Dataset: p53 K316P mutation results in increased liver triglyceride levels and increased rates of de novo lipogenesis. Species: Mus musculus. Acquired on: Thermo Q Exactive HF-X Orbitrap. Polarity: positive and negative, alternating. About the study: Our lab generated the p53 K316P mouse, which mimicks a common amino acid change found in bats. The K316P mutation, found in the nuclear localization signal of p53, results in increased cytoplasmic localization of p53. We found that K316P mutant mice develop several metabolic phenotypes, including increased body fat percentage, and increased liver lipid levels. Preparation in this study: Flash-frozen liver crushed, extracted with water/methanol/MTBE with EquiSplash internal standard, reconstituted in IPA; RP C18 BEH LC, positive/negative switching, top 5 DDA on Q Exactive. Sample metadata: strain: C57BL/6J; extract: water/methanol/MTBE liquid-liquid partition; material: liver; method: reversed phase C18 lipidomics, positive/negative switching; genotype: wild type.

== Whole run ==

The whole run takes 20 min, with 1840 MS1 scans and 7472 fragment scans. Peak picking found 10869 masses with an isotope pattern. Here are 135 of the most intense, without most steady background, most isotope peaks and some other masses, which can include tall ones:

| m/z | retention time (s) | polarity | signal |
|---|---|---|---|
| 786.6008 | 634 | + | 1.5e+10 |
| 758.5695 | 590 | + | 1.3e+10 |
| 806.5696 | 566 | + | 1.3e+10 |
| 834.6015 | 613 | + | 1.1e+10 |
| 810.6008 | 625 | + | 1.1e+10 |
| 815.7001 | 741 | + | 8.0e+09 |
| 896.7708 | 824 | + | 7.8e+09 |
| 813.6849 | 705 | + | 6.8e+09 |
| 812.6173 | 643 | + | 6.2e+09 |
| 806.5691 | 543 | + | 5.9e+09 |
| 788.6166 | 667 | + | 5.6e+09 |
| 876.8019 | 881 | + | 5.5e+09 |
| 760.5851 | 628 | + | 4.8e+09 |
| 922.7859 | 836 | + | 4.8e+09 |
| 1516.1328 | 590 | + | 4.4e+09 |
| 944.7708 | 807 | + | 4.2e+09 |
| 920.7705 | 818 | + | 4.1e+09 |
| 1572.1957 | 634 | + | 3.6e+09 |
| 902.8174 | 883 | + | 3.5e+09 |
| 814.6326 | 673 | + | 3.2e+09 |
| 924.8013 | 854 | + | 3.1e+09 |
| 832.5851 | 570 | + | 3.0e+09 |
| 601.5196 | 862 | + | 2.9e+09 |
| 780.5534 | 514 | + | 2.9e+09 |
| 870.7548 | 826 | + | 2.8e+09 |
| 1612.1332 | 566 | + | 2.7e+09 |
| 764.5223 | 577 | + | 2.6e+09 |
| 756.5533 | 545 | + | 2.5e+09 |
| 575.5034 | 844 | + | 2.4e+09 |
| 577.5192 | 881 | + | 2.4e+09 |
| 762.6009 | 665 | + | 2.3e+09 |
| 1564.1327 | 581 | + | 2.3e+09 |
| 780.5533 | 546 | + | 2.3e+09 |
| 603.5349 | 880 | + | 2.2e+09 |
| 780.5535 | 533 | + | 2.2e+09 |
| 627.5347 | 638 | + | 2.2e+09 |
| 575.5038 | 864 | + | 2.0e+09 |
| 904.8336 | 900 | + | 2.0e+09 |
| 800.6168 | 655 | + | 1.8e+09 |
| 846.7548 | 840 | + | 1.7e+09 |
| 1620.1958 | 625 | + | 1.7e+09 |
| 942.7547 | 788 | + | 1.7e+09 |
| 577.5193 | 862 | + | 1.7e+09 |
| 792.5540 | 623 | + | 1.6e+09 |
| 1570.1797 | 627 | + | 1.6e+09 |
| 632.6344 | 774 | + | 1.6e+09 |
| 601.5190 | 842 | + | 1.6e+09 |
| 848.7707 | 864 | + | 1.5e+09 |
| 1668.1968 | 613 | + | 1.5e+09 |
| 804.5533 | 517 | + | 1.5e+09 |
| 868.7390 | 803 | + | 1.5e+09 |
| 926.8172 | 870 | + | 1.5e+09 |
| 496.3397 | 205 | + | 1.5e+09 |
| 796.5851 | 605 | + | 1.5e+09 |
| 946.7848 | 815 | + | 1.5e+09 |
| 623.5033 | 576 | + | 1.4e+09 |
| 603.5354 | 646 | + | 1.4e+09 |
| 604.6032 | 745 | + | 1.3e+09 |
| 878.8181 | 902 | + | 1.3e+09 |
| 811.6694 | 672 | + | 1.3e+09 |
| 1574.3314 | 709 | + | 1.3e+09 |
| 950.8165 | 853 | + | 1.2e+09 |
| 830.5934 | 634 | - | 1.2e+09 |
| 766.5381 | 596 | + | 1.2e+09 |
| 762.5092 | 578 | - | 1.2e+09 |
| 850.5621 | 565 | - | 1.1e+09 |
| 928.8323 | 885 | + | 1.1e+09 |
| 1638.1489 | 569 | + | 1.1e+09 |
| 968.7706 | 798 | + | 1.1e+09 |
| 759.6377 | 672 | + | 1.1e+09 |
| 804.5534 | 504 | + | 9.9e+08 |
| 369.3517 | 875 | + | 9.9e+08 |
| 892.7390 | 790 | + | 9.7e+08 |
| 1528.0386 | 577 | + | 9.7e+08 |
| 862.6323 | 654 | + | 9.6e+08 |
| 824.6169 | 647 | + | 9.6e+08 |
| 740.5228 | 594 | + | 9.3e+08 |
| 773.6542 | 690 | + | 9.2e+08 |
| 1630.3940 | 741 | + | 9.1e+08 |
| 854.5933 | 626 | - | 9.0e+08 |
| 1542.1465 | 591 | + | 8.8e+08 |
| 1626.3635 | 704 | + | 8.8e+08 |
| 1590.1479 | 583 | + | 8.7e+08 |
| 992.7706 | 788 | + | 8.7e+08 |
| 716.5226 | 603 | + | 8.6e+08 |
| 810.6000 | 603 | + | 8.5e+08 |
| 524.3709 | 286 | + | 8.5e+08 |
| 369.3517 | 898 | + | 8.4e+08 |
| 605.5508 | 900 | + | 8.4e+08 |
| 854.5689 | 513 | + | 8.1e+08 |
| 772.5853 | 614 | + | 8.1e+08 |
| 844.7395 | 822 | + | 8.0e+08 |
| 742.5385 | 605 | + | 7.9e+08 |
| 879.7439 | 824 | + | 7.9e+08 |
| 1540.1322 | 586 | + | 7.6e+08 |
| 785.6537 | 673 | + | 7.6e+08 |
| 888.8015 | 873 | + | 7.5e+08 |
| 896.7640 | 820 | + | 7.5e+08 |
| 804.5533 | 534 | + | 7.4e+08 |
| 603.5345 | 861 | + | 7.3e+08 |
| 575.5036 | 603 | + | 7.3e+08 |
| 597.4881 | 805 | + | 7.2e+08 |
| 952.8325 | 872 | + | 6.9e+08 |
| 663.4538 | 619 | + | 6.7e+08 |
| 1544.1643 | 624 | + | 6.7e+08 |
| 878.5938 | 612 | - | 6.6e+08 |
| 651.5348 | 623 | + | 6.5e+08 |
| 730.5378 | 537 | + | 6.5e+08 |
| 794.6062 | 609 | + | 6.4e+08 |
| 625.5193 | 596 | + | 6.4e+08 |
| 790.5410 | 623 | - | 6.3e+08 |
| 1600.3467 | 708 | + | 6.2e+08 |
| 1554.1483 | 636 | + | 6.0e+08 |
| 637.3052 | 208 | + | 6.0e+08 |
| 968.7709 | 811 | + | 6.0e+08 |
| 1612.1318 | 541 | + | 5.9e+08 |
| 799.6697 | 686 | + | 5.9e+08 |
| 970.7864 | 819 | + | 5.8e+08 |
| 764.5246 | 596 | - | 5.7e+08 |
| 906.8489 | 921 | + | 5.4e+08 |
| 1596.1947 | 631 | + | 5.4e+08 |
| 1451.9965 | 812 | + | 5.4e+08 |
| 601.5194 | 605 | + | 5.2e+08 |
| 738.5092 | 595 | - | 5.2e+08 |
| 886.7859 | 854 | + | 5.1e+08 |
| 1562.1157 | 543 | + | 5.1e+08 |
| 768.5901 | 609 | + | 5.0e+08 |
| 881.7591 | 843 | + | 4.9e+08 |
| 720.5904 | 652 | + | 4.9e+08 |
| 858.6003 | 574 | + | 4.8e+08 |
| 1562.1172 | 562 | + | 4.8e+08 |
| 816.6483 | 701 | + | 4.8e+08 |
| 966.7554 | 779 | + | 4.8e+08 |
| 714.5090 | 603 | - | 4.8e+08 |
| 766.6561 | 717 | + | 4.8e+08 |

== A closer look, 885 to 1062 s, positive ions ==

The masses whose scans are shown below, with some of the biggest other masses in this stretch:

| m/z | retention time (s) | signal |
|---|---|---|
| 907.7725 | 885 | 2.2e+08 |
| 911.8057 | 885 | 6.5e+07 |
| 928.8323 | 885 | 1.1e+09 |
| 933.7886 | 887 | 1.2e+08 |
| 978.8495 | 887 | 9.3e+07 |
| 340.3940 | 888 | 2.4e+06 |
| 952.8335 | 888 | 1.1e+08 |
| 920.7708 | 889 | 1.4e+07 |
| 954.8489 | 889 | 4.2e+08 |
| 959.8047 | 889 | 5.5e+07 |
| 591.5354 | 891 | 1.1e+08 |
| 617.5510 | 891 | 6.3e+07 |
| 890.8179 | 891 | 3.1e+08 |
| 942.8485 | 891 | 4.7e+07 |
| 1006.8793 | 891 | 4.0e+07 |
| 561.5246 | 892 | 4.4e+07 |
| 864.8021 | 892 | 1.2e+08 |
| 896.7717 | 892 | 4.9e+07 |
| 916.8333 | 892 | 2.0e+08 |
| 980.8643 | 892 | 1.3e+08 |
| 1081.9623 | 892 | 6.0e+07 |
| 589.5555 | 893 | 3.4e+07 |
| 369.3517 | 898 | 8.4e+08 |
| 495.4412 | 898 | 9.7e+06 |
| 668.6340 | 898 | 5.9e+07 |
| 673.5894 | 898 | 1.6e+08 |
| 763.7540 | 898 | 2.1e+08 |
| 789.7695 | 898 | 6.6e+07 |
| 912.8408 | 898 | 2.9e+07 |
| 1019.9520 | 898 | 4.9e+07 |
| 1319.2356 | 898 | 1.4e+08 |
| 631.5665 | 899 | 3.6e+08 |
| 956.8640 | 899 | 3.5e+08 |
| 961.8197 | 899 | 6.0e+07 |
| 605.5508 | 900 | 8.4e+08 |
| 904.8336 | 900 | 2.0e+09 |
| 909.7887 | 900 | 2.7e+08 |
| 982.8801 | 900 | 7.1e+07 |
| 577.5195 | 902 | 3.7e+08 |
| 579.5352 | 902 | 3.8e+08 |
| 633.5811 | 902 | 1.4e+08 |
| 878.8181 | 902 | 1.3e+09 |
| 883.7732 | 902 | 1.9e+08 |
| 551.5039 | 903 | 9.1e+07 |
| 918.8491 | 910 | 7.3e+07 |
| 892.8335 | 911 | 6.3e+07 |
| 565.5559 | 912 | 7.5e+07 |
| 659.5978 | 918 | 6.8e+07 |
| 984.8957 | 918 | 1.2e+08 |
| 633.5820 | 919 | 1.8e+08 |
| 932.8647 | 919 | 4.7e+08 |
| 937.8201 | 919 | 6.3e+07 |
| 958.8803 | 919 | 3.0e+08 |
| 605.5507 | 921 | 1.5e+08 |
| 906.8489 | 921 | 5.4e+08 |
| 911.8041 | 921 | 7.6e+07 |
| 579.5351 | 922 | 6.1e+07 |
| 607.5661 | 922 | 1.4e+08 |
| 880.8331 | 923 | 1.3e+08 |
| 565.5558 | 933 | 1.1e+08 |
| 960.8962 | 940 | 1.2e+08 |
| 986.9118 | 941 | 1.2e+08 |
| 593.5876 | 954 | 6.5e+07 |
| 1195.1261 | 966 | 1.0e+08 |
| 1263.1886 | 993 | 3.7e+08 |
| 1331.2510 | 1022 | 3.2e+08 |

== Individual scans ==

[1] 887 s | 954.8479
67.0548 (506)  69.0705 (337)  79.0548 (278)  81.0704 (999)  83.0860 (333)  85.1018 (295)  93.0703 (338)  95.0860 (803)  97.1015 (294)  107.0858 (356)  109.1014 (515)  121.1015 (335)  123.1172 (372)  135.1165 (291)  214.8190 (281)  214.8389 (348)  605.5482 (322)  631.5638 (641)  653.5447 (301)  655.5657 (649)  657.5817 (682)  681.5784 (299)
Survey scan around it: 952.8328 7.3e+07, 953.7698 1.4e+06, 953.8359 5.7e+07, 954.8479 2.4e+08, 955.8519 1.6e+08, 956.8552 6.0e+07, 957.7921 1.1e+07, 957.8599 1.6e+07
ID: Ion C61H112NO6+, likely [M+NH4]+ of C61H108O6; structure open. (p = 0.96). Class: Glycerolipids.
Fragment ions:
m/z 67.0548 C5H7+
m/z 69.0705 C5H9+
m/z 79.0548 C6H7+
m/z 81.0704 C6H9+
m/z 83.0860 C6H11+
m/z 85.1018 C6H13+
m/z 93.0703 C7H9+
m/z 95.0860 C7H11+
m/z 97.1015 C7H13+
m/z 107.0858 C8H11+
m/z 109.1014 C8H13+
m/z 121.1015 C9H13+
m/z 123.1172 C9H15+
m/z 135.1165 C10H15+
m/z 657.5817 C43H77O4+

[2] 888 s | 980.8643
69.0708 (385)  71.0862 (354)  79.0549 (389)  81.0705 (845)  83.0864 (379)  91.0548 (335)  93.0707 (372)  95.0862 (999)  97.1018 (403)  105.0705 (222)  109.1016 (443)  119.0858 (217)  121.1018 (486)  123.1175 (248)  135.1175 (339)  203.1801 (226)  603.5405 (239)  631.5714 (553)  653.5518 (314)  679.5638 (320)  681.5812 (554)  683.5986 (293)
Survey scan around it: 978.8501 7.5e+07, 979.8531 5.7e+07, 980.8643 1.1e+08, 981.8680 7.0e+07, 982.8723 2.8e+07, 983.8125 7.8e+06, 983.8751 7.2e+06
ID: Composition C63H114NO6+; not identified further. (p = 0.93). Class: Glycerolipids.
Fragment ions:
m/z 69.0708 C5H9+
m/z 71.0862 C5H11+
m/z 79.0549 C6H7+
m/z 81.0705 C6H9+
m/z 83.0864 C6H11+
m/z 91.0548 C7H7+
m/z 93.0707 C7H9+
m/z 95.0862 C7H11+
m/z 97.1018 C7H13+
m/z 105.0705 C8H9+
m/z 109.1016 C8H13+
m/z 119.0858 C9H11+
m/z 121.1018 C9H13+
m/z 123.1175 C9H15+
m/z 135.1175 C10H15+
m/z 203.1801 C15H23+
m/z 603.5405 C42H69NO+•
m/z 631.5714 C44H73NO+•
m/z 653.5518 C43H73O4+
m/z 683.5986 C45H79O4+

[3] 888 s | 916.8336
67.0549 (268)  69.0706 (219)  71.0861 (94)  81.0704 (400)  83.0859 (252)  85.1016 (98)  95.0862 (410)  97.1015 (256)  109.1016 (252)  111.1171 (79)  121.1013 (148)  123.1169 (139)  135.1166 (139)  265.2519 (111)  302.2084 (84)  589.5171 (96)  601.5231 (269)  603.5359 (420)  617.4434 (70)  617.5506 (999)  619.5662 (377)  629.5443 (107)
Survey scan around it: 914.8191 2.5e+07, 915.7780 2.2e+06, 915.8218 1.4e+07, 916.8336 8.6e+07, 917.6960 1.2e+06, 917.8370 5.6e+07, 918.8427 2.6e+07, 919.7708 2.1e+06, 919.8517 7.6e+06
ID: Level 3: TG 55:3 | C58H106O6 | [M+NH4]+.
Fragment ions:
m/z 67.0549 C5H7+
m/z 69.0706 C5H9+
m/z 71.0861 C5H11+
m/z 81.0704 C6H9+
m/z 83.0859 C6H11+
m/z 85.1016 C6H13+
m/z 95.0862 C7H11+
m/z 97.1015 C7H13+
m/z 109.1016 C8H13+
m/z 111.1171 C8H15+
m/z 121.1013 C9H13+
m/z 123.1169 C9H15+
m/z 135.1166 C10H15+
m/z 601.5231 C39H69O4+
m/z 603.5359 C39H71O4+
m/z 617.5506 C40H73O4+
m/z 619.5662 C40H75O4+

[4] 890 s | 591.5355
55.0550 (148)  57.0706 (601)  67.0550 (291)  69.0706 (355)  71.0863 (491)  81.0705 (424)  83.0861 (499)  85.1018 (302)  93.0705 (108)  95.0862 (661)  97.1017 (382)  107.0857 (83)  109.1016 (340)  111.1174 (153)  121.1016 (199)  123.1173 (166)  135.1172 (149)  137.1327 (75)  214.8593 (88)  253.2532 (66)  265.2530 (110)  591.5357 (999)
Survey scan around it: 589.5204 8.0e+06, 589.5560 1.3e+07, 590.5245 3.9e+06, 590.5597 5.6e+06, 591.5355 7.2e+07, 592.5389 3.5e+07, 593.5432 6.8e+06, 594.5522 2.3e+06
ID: Composition C38H71O4+; not identified further. (p = 1.00). Class: Glycerolipids.
Fragment ions:
m/z 55.0550 C4H7+
m/z 57.0706 C4H9+
m/z 67.0550 C5H7+
m/z 69.0706 C5H9+
m/z 71.0863 C5H11+
m/z 81.0705 C6H9+
m/z 83.0861 C6H11+
m/z 85.1018 C6H13+
m/z 93.0705 C7H9+
m/z 95.0862 C7H11+
m/z 97.1017 C7H13+
m/z 107.0857 C8H11+
m/z 109.1016 C8H13+
m/z 111.1174 C8H15+
m/z 121.1016 C9H13+
m/z 123.1173 C9H15+
m/z 135.1172 C10H15+
m/z 137.1327 C10H17+
m/z 253.2532 C17H33O+
m/z 265.2530 C18H33O+
m/z 591.5357 C38H71O4+ (precursor)

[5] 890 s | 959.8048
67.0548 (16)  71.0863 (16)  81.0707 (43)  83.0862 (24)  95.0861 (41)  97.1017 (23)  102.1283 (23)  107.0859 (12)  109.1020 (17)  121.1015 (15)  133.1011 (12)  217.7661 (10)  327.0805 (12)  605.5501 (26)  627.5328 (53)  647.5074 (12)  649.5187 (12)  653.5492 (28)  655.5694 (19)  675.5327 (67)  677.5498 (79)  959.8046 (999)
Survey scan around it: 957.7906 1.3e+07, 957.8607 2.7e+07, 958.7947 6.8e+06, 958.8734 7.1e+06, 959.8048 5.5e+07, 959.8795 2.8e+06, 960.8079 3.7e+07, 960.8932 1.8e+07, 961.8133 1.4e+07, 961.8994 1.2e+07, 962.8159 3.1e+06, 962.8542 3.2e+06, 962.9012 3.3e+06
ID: Elutes with scan 1, and the two masses fit one molecule, C61H108O6, as [M+NH4]+ there and [M+Na]+ here. The ion is then C61H108NaO6+.
Fragment ions:
m/z 67.0548 C5H7+
m/z 71.0863 C5H11+
m/z 81.0707 C6H9+
m/z 83.0862 C6H11+
m/z 95.0861 C7H11+
m/z 97.1017 C7H13+
m/z 107.0859 C8H11+
m/z 109.1020 C8H13+
m/z 121.1015 C9H13+
m/z 133.1011 C10H13+
m/z 605.5501 C37H74NaO4+
m/z 627.5328 C39H72NaO4+
m/z 649.5187 C41H70NaO4+
m/z 653.5492 C41H74NaO4+
m/z 655.5694 C43H75O4+
m/z 675.5327 C43H72NaO4+
m/z 677.5498 C43H74NaO4+
m/z 959.8046 C61H108NaO6+ (precursor)

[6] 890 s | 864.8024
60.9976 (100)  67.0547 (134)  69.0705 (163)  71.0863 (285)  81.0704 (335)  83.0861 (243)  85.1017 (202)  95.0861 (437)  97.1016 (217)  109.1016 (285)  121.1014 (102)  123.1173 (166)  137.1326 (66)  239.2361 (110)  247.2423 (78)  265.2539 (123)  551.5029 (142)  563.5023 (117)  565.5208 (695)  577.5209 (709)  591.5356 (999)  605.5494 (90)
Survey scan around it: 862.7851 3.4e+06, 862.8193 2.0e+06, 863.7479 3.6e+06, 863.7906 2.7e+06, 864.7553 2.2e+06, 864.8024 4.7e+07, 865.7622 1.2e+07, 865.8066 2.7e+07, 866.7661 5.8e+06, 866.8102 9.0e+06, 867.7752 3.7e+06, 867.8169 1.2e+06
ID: [M+NH4]+ of TG 51:1, C54H102O6 (rule-based lipid annotation).
Fragment ions:
m/z 67.0547 C5H7+
m/z 69.0705 C5H9+
m/z 71.0863 C5H11+
m/z 81.0704 C6H9+
m/z 83.0861 C6H11+
m/z 85.1017 C6H13+
m/z 95.0861 C7H11+
m/z 97.1016 C7H13+
m/z 109.1016 C8H13+
m/z 121.1014 C9H13+
m/z 123.1173 C9H15+
m/z 137.1326 C10H17+
m/z 247.2423 C18H31+
m/z 265.2539 C18H33O+
m/z 565.5208 C36H69O4+
m/z 577.5209 C37H69O4+
m/z 591.5356 C38H71O4+

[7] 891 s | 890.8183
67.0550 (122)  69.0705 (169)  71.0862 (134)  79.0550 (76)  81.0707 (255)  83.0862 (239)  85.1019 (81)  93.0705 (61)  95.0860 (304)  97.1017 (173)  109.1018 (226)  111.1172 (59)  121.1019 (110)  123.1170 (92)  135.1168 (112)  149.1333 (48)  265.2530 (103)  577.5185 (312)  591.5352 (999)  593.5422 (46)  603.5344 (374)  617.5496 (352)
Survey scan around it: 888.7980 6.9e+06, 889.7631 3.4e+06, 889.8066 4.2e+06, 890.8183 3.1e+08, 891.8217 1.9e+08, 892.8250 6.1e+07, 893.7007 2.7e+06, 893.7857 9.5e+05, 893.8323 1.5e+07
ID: [M+NH4]+ of TG 53:2, C56H104O6 (rule-based lipid annotation).
Fragment ions:
m/z 67.0550 C5H7+
m/z 69.0705 C5H9+
m/z 71.0862 C5H11+
m/z 79.0550 C6H7+
m/z 81.0707 C6H9+
m/z 83.0862 C6H11+
m/z 85.1019 C6H13+
m/z 93.0705 C7H9+
m/z 95.0860 C7H11+
m/z 97.1017 C7H13+
m/z 109.1018 C8H13+
m/z 111.1172 C8H15+
m/z 121.1019 C9H13+
m/z 123.1170 C9H15+
m/z 135.1168 C10H15+
m/z 149.1333 C11H17+
m/z 265.2530 C18H33O+
m/z 591.5352 C38H71O4+

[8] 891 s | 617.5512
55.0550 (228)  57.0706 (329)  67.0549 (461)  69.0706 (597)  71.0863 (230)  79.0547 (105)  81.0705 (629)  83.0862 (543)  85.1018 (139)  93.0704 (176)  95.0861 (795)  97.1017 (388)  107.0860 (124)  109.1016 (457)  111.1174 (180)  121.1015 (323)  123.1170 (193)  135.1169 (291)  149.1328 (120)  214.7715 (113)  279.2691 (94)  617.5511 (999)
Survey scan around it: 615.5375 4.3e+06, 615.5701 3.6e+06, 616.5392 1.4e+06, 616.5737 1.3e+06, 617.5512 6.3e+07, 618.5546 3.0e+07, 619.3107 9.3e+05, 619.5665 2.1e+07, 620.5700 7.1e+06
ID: Appears at about the same time as scan 3, which has this ion among its fragments, so it may be a piece formed before the scan. Without that clue: Composition C40H73O4+; not identified further. (p = 0.99).
Fragment ions:
m/z 55.0550 C4H7+
m/z 57.0706 C4H9+
m/z 67.0549 C5H7+
m/z 69.0706 C5H9+
m/z 71.0863 C5H11+
m/z 79.0547 C6H7+
m/z 81.0705 C6H9+
m/z 83.0862 C6H11+
m/z 85.1018 C6H13+
m/z 93.0704 C7H9+
m/z 95.0861 C7H11+
m/z 97.1017 C7H13+
m/z 107.0860 C8H11+
m/z 109.1016 C8H13+
m/z 111.1174 C8H15+
m/z 121.1015 C9H13+
m/z 123.1170 C9H15+
m/z 135.1169 C10H15+
m/z 149.1328 C11H17+
m/z 279.2691 C19H35O+
m/z 617.5511 C40H73O4+ (precursor)

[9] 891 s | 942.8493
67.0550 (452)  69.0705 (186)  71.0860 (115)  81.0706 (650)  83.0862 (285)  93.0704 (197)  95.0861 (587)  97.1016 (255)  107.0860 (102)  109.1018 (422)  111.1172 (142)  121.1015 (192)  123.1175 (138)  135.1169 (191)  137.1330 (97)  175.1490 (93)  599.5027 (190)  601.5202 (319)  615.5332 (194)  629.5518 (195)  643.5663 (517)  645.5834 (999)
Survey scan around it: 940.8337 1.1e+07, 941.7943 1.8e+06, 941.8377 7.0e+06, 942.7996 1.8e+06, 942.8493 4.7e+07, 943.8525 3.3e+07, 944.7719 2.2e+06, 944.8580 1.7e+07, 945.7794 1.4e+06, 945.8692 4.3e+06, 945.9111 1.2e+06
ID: triacylglycerol; TG 57:4; C60H108O6; [M+NH4]+. Only the total of carbons and double bonds is known.
Fragment ions:
m/z 67.0550 C5H7+
m/z 69.0705 C5H9+
m/z 71.0860 C5H11+
m/z 81.0706 C6H9+
m/z 83.0862 C6H11+
m/z 93.0704 C7H9+
m/z 95.0861 C7H11+
m/z 97.1016 C7H13+
m/z 107.0860 C8H11+
m/z 109.1018 C8H13+
m/z 111.1172 C8H15+
m/z 121.1015 C9H13+
m/z 123.1175 C9H15+
m/z 135.1169 C10H15+
m/z 137.1330 C10H17+
m/z 175.1490 C13H19+
m/z 601.5202 C39H69O4+
m/z 629.5518 C41H73O4+
m/z 643.5663 C42H75O4+
m/z 645.5834 C42H77O4+

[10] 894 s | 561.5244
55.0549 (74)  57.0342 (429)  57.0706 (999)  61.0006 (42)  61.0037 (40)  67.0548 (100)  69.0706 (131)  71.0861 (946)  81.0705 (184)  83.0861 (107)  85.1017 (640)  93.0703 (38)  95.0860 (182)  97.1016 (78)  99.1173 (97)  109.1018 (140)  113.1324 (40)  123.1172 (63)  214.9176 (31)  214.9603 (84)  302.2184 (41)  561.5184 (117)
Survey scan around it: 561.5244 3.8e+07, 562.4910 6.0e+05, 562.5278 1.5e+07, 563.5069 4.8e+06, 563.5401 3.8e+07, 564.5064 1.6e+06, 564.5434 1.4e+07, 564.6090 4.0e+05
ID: Tentative composition C37H69O3+. (p = 0.70).
Fragment ions:
m/z 55.0549 C4H7+
m/z 57.0342 C3H5O+
m/z 57.0706 C4H9+
m/z 67.0548 C5H7+
m/z 69.0706 C5H9+
m/z 71.0861 C5H11+
m/z 81.0705 C6H9+
m/z 83.0861 C6H11+
m/z 85.1017 C6H13+
m/z 95.0860 C7H11+
m/z 97.1016 C7H13+
m/z 99.1173 C7H15+
m/z 109.1018 C8H13+
m/z 113.1324 C8H17+
m/z 123.1172 C9H15+

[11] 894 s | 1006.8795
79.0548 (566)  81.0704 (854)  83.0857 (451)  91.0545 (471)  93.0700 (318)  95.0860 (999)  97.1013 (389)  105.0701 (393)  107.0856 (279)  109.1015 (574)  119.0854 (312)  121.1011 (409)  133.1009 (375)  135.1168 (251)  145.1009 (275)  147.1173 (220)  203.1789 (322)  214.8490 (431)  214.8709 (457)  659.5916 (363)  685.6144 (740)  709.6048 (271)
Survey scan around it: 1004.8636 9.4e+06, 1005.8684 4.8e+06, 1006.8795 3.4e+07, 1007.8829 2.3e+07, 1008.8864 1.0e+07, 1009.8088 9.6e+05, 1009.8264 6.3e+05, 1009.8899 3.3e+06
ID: Composition C65H116NO6+; not identified further. (p = 0.98). Class: Glycerolipids.
Fragment ions:
m/z 79.0548 C6H7+
m/z 81.0704 C6H9+
m/z 83.0857 C6H11+
m/z 91.0545 C7H7+
m/z 93.0700 C7H9+
m/z 95.0860 C7H11+
m/z 97.1013 C7H13+
m/z 105.0701 C8H9+
m/z 107.0856 C8H11+
m/z 109.1015 C8H13+
m/z 119.0854 C9H11+
m/z 121.1011 C9H13+
m/z 133.1009 C10H13+
m/z 135.1168 C10H15+
m/z 145.1009 C11H13+
m/z 147.1173 C11H15+
m/z 685.6144 C45H81O4+
m/z 709.6048 C46H79NO4+•

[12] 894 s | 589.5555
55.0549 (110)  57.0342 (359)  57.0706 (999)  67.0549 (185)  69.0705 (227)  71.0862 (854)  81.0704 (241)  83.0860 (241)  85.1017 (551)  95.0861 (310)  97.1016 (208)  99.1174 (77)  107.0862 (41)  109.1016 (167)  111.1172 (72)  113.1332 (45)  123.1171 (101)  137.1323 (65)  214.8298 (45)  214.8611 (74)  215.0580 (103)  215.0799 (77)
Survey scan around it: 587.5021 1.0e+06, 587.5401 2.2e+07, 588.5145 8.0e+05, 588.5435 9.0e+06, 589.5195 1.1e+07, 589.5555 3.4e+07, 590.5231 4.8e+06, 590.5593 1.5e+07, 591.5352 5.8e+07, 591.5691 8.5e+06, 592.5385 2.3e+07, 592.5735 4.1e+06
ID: Composition C39H73O3+; not identified further. (p = 0.96).
Fragment ions:
m/z 55.0549 C4H7+
m/z 57.0342 C3H5O+
m/z 57.0706 C4H9+
m/z 67.0549 C5H7+
m/z 69.0705 C5H9+
m/z 71.0862 C5H11+
m/z 81.0704 C6H9+
m/z 83.0860 C6H11+
m/z 85.1017 C6H13+
m/z 95.0861 C7H11+
m/z 97.1016 C7H13+
m/z 99.1174 C7H15+
m/z 107.0862 C8H11+
m/z 109.1016 C8H13+
m/z 111.1172 C8H15+
m/z 113.1332 C8H17+
m/z 123.1171 C9H15+
m/z 137.1323 C10H17+

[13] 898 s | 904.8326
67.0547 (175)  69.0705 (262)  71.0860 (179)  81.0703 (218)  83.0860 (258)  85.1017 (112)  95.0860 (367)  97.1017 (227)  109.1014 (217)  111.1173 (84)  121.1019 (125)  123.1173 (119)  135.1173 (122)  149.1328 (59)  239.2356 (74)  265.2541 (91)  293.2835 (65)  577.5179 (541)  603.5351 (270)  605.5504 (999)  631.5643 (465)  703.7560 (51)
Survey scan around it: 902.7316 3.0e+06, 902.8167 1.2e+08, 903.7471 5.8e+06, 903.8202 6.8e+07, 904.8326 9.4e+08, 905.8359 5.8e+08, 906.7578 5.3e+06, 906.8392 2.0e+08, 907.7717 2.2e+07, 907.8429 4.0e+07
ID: [M+NH4]+ of TG 54:2, C57H106O6 (rule-based lipid annotation).
Fragment ions:
m/z 67.0547 C5H7+
m/z 69.0705 C5H9+
m/z 71.0860 C5H11+
m/z 81.0703 C6H9+
m/z 83.0860 C6H11+
m/z 85.1017 C6H13+
m/z 95.0860 C7H11+
m/z 97.1017 C7H13+
m/z 109.1014 C8H13+
m/z 111.1173 C8H15+
m/z 121.1019 C9H13+
m/z 123.1173 C9H15+
m/z 135.1173 C10H15+
m/z 149.1328 C11H17+
m/z 265.2541 C18H33O+
m/z 603.5351 C39H71O4+
m/z 605.5504 C39H73O4+

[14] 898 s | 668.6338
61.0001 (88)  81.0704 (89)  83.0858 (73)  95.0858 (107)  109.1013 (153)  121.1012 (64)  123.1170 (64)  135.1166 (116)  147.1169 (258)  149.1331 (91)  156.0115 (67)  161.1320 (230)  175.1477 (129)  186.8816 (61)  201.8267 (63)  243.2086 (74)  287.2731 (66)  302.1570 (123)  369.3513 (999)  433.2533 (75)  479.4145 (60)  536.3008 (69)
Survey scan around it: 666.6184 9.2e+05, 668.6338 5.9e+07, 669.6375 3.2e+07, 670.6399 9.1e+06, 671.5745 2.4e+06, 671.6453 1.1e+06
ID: CE 18:1, C45H78O2, [M+NH4]+; cholesteryl ester by its class-specific fragments.
Fragment ions:
m/z 81.0704 C6H9+
m/z 83.0858 C6H11+
m/z 95.0858 C7H11+
m/z 109.1013 C8H13+
m/z 121.1012 C9H13+
m/z 123.1170 C9H15+
m/z 135.1166 C10H15+
m/z 147.1169 C11H15+
m/z 149.1331 C11H17+

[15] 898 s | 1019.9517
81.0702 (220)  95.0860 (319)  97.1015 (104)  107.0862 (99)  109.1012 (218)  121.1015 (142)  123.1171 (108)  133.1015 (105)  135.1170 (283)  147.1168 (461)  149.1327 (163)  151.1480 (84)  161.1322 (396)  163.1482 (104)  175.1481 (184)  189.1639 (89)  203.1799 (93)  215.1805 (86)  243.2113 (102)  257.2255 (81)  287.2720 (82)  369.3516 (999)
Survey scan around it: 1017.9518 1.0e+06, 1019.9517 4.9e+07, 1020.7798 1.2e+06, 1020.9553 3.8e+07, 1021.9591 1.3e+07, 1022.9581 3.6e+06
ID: Fragments with one fitting formula: 163.1482 C12H19+, 149.1327 C11H17+, 147.1168 C11H15+, 135.1170 C10H15+, 133.1015 C10H13+, 123.1171 C9H15+, 121.1015 C9H13+, 109.1012 C8H13+, 107.0862 C8H11+, 97.1015 C7H13+, 95.0860 C7H11+, 81.0702 C6H9+. No formula scored well. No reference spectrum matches.

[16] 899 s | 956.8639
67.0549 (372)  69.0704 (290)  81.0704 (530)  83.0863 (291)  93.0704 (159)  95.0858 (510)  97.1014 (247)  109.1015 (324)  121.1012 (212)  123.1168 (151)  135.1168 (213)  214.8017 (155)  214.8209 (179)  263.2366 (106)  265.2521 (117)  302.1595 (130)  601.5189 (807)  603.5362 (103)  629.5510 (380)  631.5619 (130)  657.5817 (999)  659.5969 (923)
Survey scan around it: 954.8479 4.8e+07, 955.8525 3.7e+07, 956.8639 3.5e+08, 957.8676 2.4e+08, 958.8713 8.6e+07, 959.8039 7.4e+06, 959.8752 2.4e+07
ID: [M+NH4]+ of TG 58:4, C61H110O6 (rule-based lipid annotation). Only the total of carbons and double bonds is known.
Fragment ions:
m/z 67.0549 C5H7+
m/z 69.0704 C5H9+
m/z 81.0704 C6H9+
m/z 83.0863 C6H11+
m/z 93.0704 C7H9+
m/z 95.0858 C7H11+
m/z 97.1014 C7H13+
m/z 109.1015 C8H13+
m/z 121.1012 C9H13+
m/z 123.1168 C9H15+
m/z 135.1168 C10H15+
m/z 601.5189 C39H69O4+
m/z 603.5362 C39H71O4+
m/z 629.5510 C41H73O4+
m/z 657.5817 C43H77O4+

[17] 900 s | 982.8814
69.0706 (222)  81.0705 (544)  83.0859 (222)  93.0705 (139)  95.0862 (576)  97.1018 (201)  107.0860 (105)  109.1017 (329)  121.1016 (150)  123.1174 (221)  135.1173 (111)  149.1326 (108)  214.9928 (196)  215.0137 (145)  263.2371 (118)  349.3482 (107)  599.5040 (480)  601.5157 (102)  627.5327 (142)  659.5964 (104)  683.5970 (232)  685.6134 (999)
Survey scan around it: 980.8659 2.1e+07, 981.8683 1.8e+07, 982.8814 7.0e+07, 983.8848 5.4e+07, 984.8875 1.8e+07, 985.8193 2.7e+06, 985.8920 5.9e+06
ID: Lipid: TG 60:5 (C63H112O6, [M+NH4]+).
Fragment ions:
m/z 69.0706 C5H9+
m/z 81.0705 C6H9+
m/z 83.0859 C6H11+
m/z 93.0705 C7H9+
m/z 95.0862 C7H11+
m/z 97.1018 C7H13+
m/z 107.0860 C8H11+
m/z 109.1017 C8H13+
m/z 121.1016 C9H13+
m/z 123.1174 C9H15+
m/z 135.1173 C10H15+
m/z 149.1326 C11H17+
m/z 263.2371 C18H31O+
m/z 349.3482 C24H45O+
m/z 599.5040 C39H67O4+
m/z 685.6134 C45H81O4+

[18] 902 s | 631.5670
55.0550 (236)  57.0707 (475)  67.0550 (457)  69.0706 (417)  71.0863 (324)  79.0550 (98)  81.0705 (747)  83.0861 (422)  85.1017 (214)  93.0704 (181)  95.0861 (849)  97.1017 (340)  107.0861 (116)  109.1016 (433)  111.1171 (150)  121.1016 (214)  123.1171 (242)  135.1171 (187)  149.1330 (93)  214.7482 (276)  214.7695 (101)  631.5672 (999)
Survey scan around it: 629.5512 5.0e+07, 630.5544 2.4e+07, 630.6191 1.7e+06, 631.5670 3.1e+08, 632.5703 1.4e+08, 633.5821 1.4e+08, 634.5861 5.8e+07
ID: Tentative composition C41H75O4+.
Fragment ions:
m/z 55.0550 C4H7+
m/z 57.0707 C4H9+
m/z 67.0550 C5H7+
m/z 69.0706 C5H9+
m/z 71.0863 C5H11+
m/z 79.0550 C6H7+
m/z 81.0705 C6H9+
m/z 83.0861 C6H11+
m/z 85.1017 C6H13+
m/z 93.0704 C7H9+
m/z 95.0861 C7H11+
m/z 97.1017 C7H13+
m/z 107.0861 C8H11+
m/z 109.1016 C8H13+
m/z 111.1171 C8H15+
m/z 121.1016 C9H13+
m/z 123.1171 C9H15+
m/z 135.1171 C10H15+
m/z 149.1330 C11H17+
m/z 631.5672 C41H75O4+ (precursor)

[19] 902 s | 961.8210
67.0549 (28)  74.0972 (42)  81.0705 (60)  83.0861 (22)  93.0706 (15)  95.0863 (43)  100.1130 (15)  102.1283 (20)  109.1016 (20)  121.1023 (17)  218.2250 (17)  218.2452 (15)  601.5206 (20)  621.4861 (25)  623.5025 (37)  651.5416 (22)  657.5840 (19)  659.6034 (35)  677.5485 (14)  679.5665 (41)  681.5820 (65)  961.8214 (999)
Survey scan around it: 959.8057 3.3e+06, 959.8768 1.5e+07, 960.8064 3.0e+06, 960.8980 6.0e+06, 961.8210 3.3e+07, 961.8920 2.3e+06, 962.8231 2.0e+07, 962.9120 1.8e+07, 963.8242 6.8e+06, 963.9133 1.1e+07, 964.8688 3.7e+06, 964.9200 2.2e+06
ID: Elutes with scan 16, and the two masses fit one molecule, C61H110O6, as [M+NH4]+ there and [M+Na]+ here. So this ion is probably C61H110NaO6+.
Fragment ions:
m/z 67.0549 C5H7+
m/z 81.0705 C6H9+
m/z 83.0861 C6H11+
m/z 93.0706 C7H9+
m/z 95.0863 C7H11+
m/z 109.1016 C8H13+
m/z 121.1023 C9H13+
m/z 621.4861 C39H66NaO4+
m/z 623.5025 C39H68NaO4+
m/z 677.5485 C43H74NaO4+
m/z 961.8214 C61H110NaO6+ (precursor)

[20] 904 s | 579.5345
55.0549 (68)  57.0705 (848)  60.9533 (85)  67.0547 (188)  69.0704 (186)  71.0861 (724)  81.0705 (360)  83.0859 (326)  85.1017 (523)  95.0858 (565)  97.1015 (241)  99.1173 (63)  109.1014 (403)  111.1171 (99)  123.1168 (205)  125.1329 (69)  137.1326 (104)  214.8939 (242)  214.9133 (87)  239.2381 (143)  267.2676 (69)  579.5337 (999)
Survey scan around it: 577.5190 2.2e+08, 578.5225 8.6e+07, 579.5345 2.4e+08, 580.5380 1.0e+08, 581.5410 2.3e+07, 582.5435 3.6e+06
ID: Composition C37H71O4+; not identified further. (p = 1.00). Class: Glycerolipids.
Fragment ions:
m/z 55.0549 C4H7+
m/z 57.0705 C4H9+
m/z 67.0547 C5H7+
m/z 69.0704 C5H9+
m/z 71.0861 C5H11+
m/z 81.0705 C6H9+
m/z 83.0859 C6H11+
m/z 85.1017 C6H13+
m/z 95.0858 C7H11+
m/z 97.1015 C7H13+
m/z 99.1173 C7H15+
m/z 109.1014 C8H13+
m/z 111.1171 C8H15+
m/z 123.1168 C9H15+
m/z 125.1329 C9H17+
m/z 137.1326 C10H17+
m/z 239.2381 C16H31O+
m/z 579.5337 C37H71O4+ (precursor)

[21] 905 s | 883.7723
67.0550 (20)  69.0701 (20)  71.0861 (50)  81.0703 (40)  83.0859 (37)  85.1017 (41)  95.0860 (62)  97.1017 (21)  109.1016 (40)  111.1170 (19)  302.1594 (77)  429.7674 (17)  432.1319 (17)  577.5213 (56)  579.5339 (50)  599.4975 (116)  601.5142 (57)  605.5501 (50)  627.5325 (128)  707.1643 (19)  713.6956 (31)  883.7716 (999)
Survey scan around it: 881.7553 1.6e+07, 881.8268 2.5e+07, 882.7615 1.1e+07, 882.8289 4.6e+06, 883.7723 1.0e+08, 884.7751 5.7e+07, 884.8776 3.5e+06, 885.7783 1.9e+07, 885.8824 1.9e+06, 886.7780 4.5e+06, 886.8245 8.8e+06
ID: Ion C55H104NaO6+, likely [M+Na]+ of C55H104O6; structure open. (p = 0.95). Class: Glycerolipids.
Fragment ions:
m/z 67.0550 C5H7+
m/z 69.0701 C5H9+
m/z 71.0861 C5H11+
m/z 81.0703 C6H9+
m/z 83.0859 C6H11+
m/z 85.1017 C6H13+
m/z 95.0860 C7H11+
m/z 97.1017 C7H13+
m/z 109.1016 C8H13+
m/z 111.1170 C8H15+
m/z 577.5213 C37H69O4+
m/z 579.5339 C35H72NaO4+
m/z 605.5501 C37H74NaO4+
m/z 627.5325 C39H72NaO4+
m/z 883.7716 C55H104NaO6+ (precursor)

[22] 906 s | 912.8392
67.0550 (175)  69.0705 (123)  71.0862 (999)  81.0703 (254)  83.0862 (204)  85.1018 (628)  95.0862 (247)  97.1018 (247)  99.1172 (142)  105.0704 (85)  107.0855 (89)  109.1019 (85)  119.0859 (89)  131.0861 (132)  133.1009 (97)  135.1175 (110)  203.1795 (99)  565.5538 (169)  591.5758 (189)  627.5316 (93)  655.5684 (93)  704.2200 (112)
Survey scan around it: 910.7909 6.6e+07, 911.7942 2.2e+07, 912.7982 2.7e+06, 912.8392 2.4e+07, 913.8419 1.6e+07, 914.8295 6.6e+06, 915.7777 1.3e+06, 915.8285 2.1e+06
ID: Tentative composition C59H110NO5+. (p = 0.50).
Fragment ions:
m/z 67.0550 C5H7+
m/z 69.0705 C5H9+
m/z 71.0862 C5H11+
m/z 81.0703 C6H9+
m/z 83.0862 C6H11+
m/z 85.1018 C6H13+
m/z 95.0862 C7H11+
m/z 97.1018 C7H13+
m/z 99.1172 C7H15+
m/z 105.0704 C8H9+
m/z 107.0855 C8H11+
m/z 109.1019 C8H13+
m/z 119.0859 C9H11+
m/z 131.0861 C10H11+
m/z 133.1009 C10H13+
m/z 135.1175 C10H15+
m/z 203.1795 C15H23+
m/z 591.5758 C42H73N+•
m/z 655.5684 C43H75O4+

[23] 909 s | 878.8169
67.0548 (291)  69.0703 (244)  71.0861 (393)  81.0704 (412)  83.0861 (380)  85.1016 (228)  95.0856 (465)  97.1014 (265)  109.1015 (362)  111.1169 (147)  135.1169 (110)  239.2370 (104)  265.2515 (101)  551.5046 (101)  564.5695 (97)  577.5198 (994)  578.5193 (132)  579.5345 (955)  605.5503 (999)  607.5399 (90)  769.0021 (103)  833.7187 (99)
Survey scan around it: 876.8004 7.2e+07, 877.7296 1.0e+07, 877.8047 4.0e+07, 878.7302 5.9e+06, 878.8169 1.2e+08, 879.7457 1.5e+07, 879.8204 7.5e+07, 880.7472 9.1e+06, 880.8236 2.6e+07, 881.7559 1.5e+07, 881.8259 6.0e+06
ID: Elutes with scan 21, and the two masses fit one molecule, C55H104O6, as [M+Na]+ there and [M+NH4]+ here. triacylglycerol; TG 52:1; C55H104O6; [M+NH4]+.
Fragment ions:
m/z 67.0548 C5H7+
m/z 69.0703 C5H9+
m/z 71.0861 C5H11+
m/z 81.0704 C6H9+
m/z 83.0861 C6H11+
m/z 85.1016 C6H13+
m/z 95.0856 C7H11+
m/z 97.1014 C7H13+
m/z 109.1015 C8H13+
m/z 111.1169 C8H15+
m/z 135.1169 C10H15+
m/z 239.2370 C16H31O+
m/z 551.5046 C35H67O4+
m/z 577.5198 C37H69O4+
m/z 605.5503 C39H73O4+

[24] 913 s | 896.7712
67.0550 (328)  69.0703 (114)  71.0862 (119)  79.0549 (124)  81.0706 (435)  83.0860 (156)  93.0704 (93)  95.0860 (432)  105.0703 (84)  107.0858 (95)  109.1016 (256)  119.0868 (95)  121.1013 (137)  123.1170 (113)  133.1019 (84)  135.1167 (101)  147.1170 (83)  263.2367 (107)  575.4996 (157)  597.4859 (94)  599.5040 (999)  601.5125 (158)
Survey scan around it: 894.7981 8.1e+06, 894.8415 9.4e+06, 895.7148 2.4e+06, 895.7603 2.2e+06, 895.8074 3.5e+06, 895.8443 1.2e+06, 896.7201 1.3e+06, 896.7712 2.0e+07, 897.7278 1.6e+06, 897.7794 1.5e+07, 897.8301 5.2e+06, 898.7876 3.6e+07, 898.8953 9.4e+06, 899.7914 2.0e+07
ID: Tentative composition C57H102NO6+.
Fragment ions:
m/z 67.0550 C5H7+
m/z 69.0703 C5H9+
m/z 71.0862 C5H11+
m/z 79.0549 C6H7+
m/z 81.0706 C6H9+
m/z 83.0860 C6H11+
m/z 93.0704 C7H9+
m/z 95.0860 C7H11+
m/z 105.0703 C8H9+
m/z 107.0858 C8H11+
m/z 109.1016 C8H13+
m/z 119.0868 C9H11+
m/z 121.1013 C9H13+
m/z 123.1170 C9H15+
m/z 133.1019 C10H13+
m/z 135.1167 C10H15+
m/z 147.1170 C11H15+
m/z 599.5040 C39H67O4+

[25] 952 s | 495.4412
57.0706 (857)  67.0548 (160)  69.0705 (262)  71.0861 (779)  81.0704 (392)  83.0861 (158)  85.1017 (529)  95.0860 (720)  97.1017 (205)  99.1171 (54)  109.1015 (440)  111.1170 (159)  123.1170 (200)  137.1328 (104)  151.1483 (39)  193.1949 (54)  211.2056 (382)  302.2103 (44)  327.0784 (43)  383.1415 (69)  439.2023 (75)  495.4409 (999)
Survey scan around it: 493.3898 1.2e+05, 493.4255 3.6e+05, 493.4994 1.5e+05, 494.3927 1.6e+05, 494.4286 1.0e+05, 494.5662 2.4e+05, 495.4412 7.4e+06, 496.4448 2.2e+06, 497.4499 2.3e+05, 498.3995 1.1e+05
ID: Composition C31H59O4+; not identified further. (p = 1.00). Class: Glycerolipids.
Fragment ions:
m/z 57.0706 C4H9+
m/z 67.0548 C5H7+
m/z 69.0705 C5H9+
m/z 71.0861 C5H11+
m/z 81.0704 C6H9+
m/z 83.0861 C6H11+
m/z 85.1017 C6H13+
m/z 95.0860 C7H11+
m/z 97.1017 C7H13+
m/z 99.1171 C7H15+
m/z 109.1015 C8H13+
m/z 111.1170 C8H15+
m/z 123.1170 C9H15+
m/z 137.1328 C10H17+
m/z 151.1483 C11H19+
m/z 193.1949 C14H25+
m/z 211.2056 C14H27O+
m/z 495.4409 C31H59O4+ (precursor)

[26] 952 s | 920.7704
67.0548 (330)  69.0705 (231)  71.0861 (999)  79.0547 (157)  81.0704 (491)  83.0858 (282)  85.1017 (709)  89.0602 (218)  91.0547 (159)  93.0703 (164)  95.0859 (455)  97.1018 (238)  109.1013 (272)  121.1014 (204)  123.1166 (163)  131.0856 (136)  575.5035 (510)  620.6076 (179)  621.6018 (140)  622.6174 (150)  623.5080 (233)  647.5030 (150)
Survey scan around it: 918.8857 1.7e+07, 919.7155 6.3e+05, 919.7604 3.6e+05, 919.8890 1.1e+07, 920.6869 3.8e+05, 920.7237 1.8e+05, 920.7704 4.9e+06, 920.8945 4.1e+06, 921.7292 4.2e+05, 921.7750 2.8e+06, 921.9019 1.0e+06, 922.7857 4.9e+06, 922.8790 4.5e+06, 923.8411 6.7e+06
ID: Tentative composition C59H102NO6+.
Fragment ions:
m/z 67.0548 C5H7+
m/z 69.0705 C5H9+
m/z 71.0861 C5H11+
m/z 79.0547 C6H7+
m/z 81.0704 C6H9+
m/z 83.0858 C6H11+
m/z 85.1017 C6H13+
m/z 91.0547 C7H7+
m/z 93.0703 C7H9+
m/z 95.0859 C7H11+
m/z 97.1018 C7H13+
m/z 109.1013 C8H13+
m/z 121.1014 C9H13+
m/z 123.1166 C9H15+
m/z 131.0856 C10H11+
m/z 575.5035 C37H67O4+
m/z 622.6174 C40H80NO3+
m/z 623.5080 C41H67O4+

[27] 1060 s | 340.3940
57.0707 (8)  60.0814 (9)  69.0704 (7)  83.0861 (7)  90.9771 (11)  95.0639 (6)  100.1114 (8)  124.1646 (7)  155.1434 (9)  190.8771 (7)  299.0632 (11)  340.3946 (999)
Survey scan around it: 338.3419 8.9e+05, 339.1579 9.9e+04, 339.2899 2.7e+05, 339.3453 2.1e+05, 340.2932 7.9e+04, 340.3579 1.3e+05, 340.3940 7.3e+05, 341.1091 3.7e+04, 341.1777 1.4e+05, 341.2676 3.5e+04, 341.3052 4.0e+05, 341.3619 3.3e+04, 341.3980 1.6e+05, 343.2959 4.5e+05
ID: Tentative composition C23H50N+. This scan alone may not settle the call.

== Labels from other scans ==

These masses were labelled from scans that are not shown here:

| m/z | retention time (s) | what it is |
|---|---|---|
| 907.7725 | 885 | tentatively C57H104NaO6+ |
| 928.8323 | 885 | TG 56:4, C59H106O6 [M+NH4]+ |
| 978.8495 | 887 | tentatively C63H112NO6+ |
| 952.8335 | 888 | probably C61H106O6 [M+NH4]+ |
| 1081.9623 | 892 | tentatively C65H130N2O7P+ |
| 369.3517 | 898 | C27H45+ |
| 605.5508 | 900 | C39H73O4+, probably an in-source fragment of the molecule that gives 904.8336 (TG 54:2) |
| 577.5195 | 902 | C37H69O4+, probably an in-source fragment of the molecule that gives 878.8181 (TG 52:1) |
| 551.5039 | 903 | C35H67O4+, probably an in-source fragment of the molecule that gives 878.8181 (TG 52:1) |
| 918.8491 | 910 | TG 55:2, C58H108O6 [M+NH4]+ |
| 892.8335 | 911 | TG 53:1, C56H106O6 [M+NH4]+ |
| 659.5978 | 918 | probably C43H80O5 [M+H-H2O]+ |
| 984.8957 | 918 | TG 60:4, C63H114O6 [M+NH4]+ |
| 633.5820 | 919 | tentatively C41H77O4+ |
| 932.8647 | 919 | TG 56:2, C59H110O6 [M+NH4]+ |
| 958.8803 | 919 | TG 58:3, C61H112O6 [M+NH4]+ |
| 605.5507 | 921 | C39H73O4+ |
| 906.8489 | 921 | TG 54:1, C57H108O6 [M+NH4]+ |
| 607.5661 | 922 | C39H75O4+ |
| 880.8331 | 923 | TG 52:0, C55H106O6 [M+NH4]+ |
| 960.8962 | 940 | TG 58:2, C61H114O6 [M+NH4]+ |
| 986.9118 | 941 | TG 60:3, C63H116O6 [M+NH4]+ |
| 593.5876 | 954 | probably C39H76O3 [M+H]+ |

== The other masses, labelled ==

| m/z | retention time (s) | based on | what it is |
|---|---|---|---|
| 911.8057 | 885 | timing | probably [M+H]+ of the molecule that gives 928.8323 (TG 56:4) |
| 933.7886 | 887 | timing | probably [M+Na]+ of the molecule that gives 928.8323 (TG 56:4) |
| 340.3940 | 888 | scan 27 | tentatively C23H50N+ |
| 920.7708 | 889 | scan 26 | tentatively C59H102NO6+ |
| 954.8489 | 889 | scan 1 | probably C61H108O6 [M+NH4]+ |
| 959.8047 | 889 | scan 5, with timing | probably [M+Na]+ of the molecule that gives 954.8489 (C61H108O6) |
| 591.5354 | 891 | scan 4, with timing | C38H71O4+, probably an in-source fragment of the molecule that gives 890.8179 (TG 53:2) |
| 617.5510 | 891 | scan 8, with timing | C40H73O4+, probably an in-source fragment of the molecule that gives 916.8333 (TG 55:3) |
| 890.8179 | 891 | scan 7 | TG 53:2, C56H104O6 [M+NH4]+ |
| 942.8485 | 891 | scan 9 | TG 57:4, C60H108O6 [M+NH4]+ |
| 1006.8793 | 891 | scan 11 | C65H116NO6+ |
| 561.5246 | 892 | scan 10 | tentatively C37H69O3+ |
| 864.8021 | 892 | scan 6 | TG 51:1, C54H102O6 [M+NH4]+ |
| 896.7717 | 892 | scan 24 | tentatively C57H102NO6+ |
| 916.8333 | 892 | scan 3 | TG 55:3, C58H106O6 [M+NH4]+ |
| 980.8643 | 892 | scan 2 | C63H114NO6+ |
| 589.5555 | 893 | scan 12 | C39H73O3+ |
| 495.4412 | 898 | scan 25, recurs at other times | C31H59O4+ (perhaps background, or a peak's tail) |
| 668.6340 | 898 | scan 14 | CE 18:1, C45H78O2 [M+NH4]+ |
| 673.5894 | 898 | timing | probably [M+Na]+ of the molecule that gives 668.6340 (CE 18:1) |
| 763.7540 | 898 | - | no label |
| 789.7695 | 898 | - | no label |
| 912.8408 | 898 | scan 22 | tentatively C59H110NO5+ |
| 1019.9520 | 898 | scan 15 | no label |
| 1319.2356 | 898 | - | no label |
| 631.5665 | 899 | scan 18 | tentatively C41H75O4+ |
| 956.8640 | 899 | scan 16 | TG 58:4, C61H110O6 [M+NH4]+ |
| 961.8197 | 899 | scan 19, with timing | probably [M+Na]+ of the molecule that gives 956.8640 (TG 58:4) |
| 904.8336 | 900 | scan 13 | TG 54:2, C57H106O6 [M+NH4]+ |
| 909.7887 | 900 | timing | probably [M+Na]+ of the molecule that gives 904.8336 (TG 54:2) |
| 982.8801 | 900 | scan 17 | TG 60:5, C63H112O6 [M+NH4]+ |
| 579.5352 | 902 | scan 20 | C37H71O4+ |
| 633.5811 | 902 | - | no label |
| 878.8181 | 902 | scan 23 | TG 52:1, C55H104O6 [M+NH4]+ |
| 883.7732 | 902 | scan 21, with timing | probably [M+Na]+ of the molecule that gives 878.8181 (TG 52:1) |
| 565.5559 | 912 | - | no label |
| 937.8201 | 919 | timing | probably [M+Na]+ of the molecule that gives 932.8647 (TG 56:2) |
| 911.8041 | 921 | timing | probably [M+Na]+ of the molecule that gives 906.8489 (TG 54:1) |
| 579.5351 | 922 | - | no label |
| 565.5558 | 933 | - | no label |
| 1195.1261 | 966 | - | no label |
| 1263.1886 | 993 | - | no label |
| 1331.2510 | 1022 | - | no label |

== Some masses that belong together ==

- At 885 s, 3 masses probably come from one molecule, TG 56:4 (C59H106O6): 928.8323 [M+NH4]+, 911.8057 [M+H]+ and 933.7886 [M+Na]+.
- At 889 s, 2 masses probably come from one molecule, C61H108O6: 954.8489 [M+NH4]+ and 959.8047 [M+Na]+.
- At 891 s, 2 masses probably come from one molecule, TG 53:2 (C56H104O6): 890.8179 [M+NH4]+ and 591.5354 fragment.
- At 892 s, 2 masses probably come from one molecule, TG 55:3 (C58H106O6): 916.8333 [M+NH4]+ and 617.5510 fragment.
- At 898 s, 2 masses probably come from one molecule, CE 18:1 (C45H78O2): 668.6340 [M+NH4]+ and 673.5894 [M+Na]+.
- At 899 s, 2 masses probably come from one molecule, TG 58:4 (C61H110O6): 956.8640 [M+NH4]+ and 961.8197 [M+Na]+.
- At 900 s, 3 masses probably come from one molecule, TG 54:2 (C57H106O6): 904.8336 [M+NH4]+, 909.7887 [M+Na]+ and 605.5508 fragment.
- At 902 s, 4 masses probably come from one molecule, TG 52:1 (C55H104O6): 878.8181 [M+NH4]+, 883.7732 [M+Na]+, 551.5039 fragment and 577.5195 fragment.
- At 919 s, 2 masses probably come from one molecule, TG 56:2 (C59H110O6): 932.8647 [M+NH4]+ and 937.8201 [M+Na]+.
- At 921 s, 2 masses probably come from one molecule, TG 54:1 (C57H108O6): 906.8489 [M+NH4]+ and 911.8041 [M+Na]+.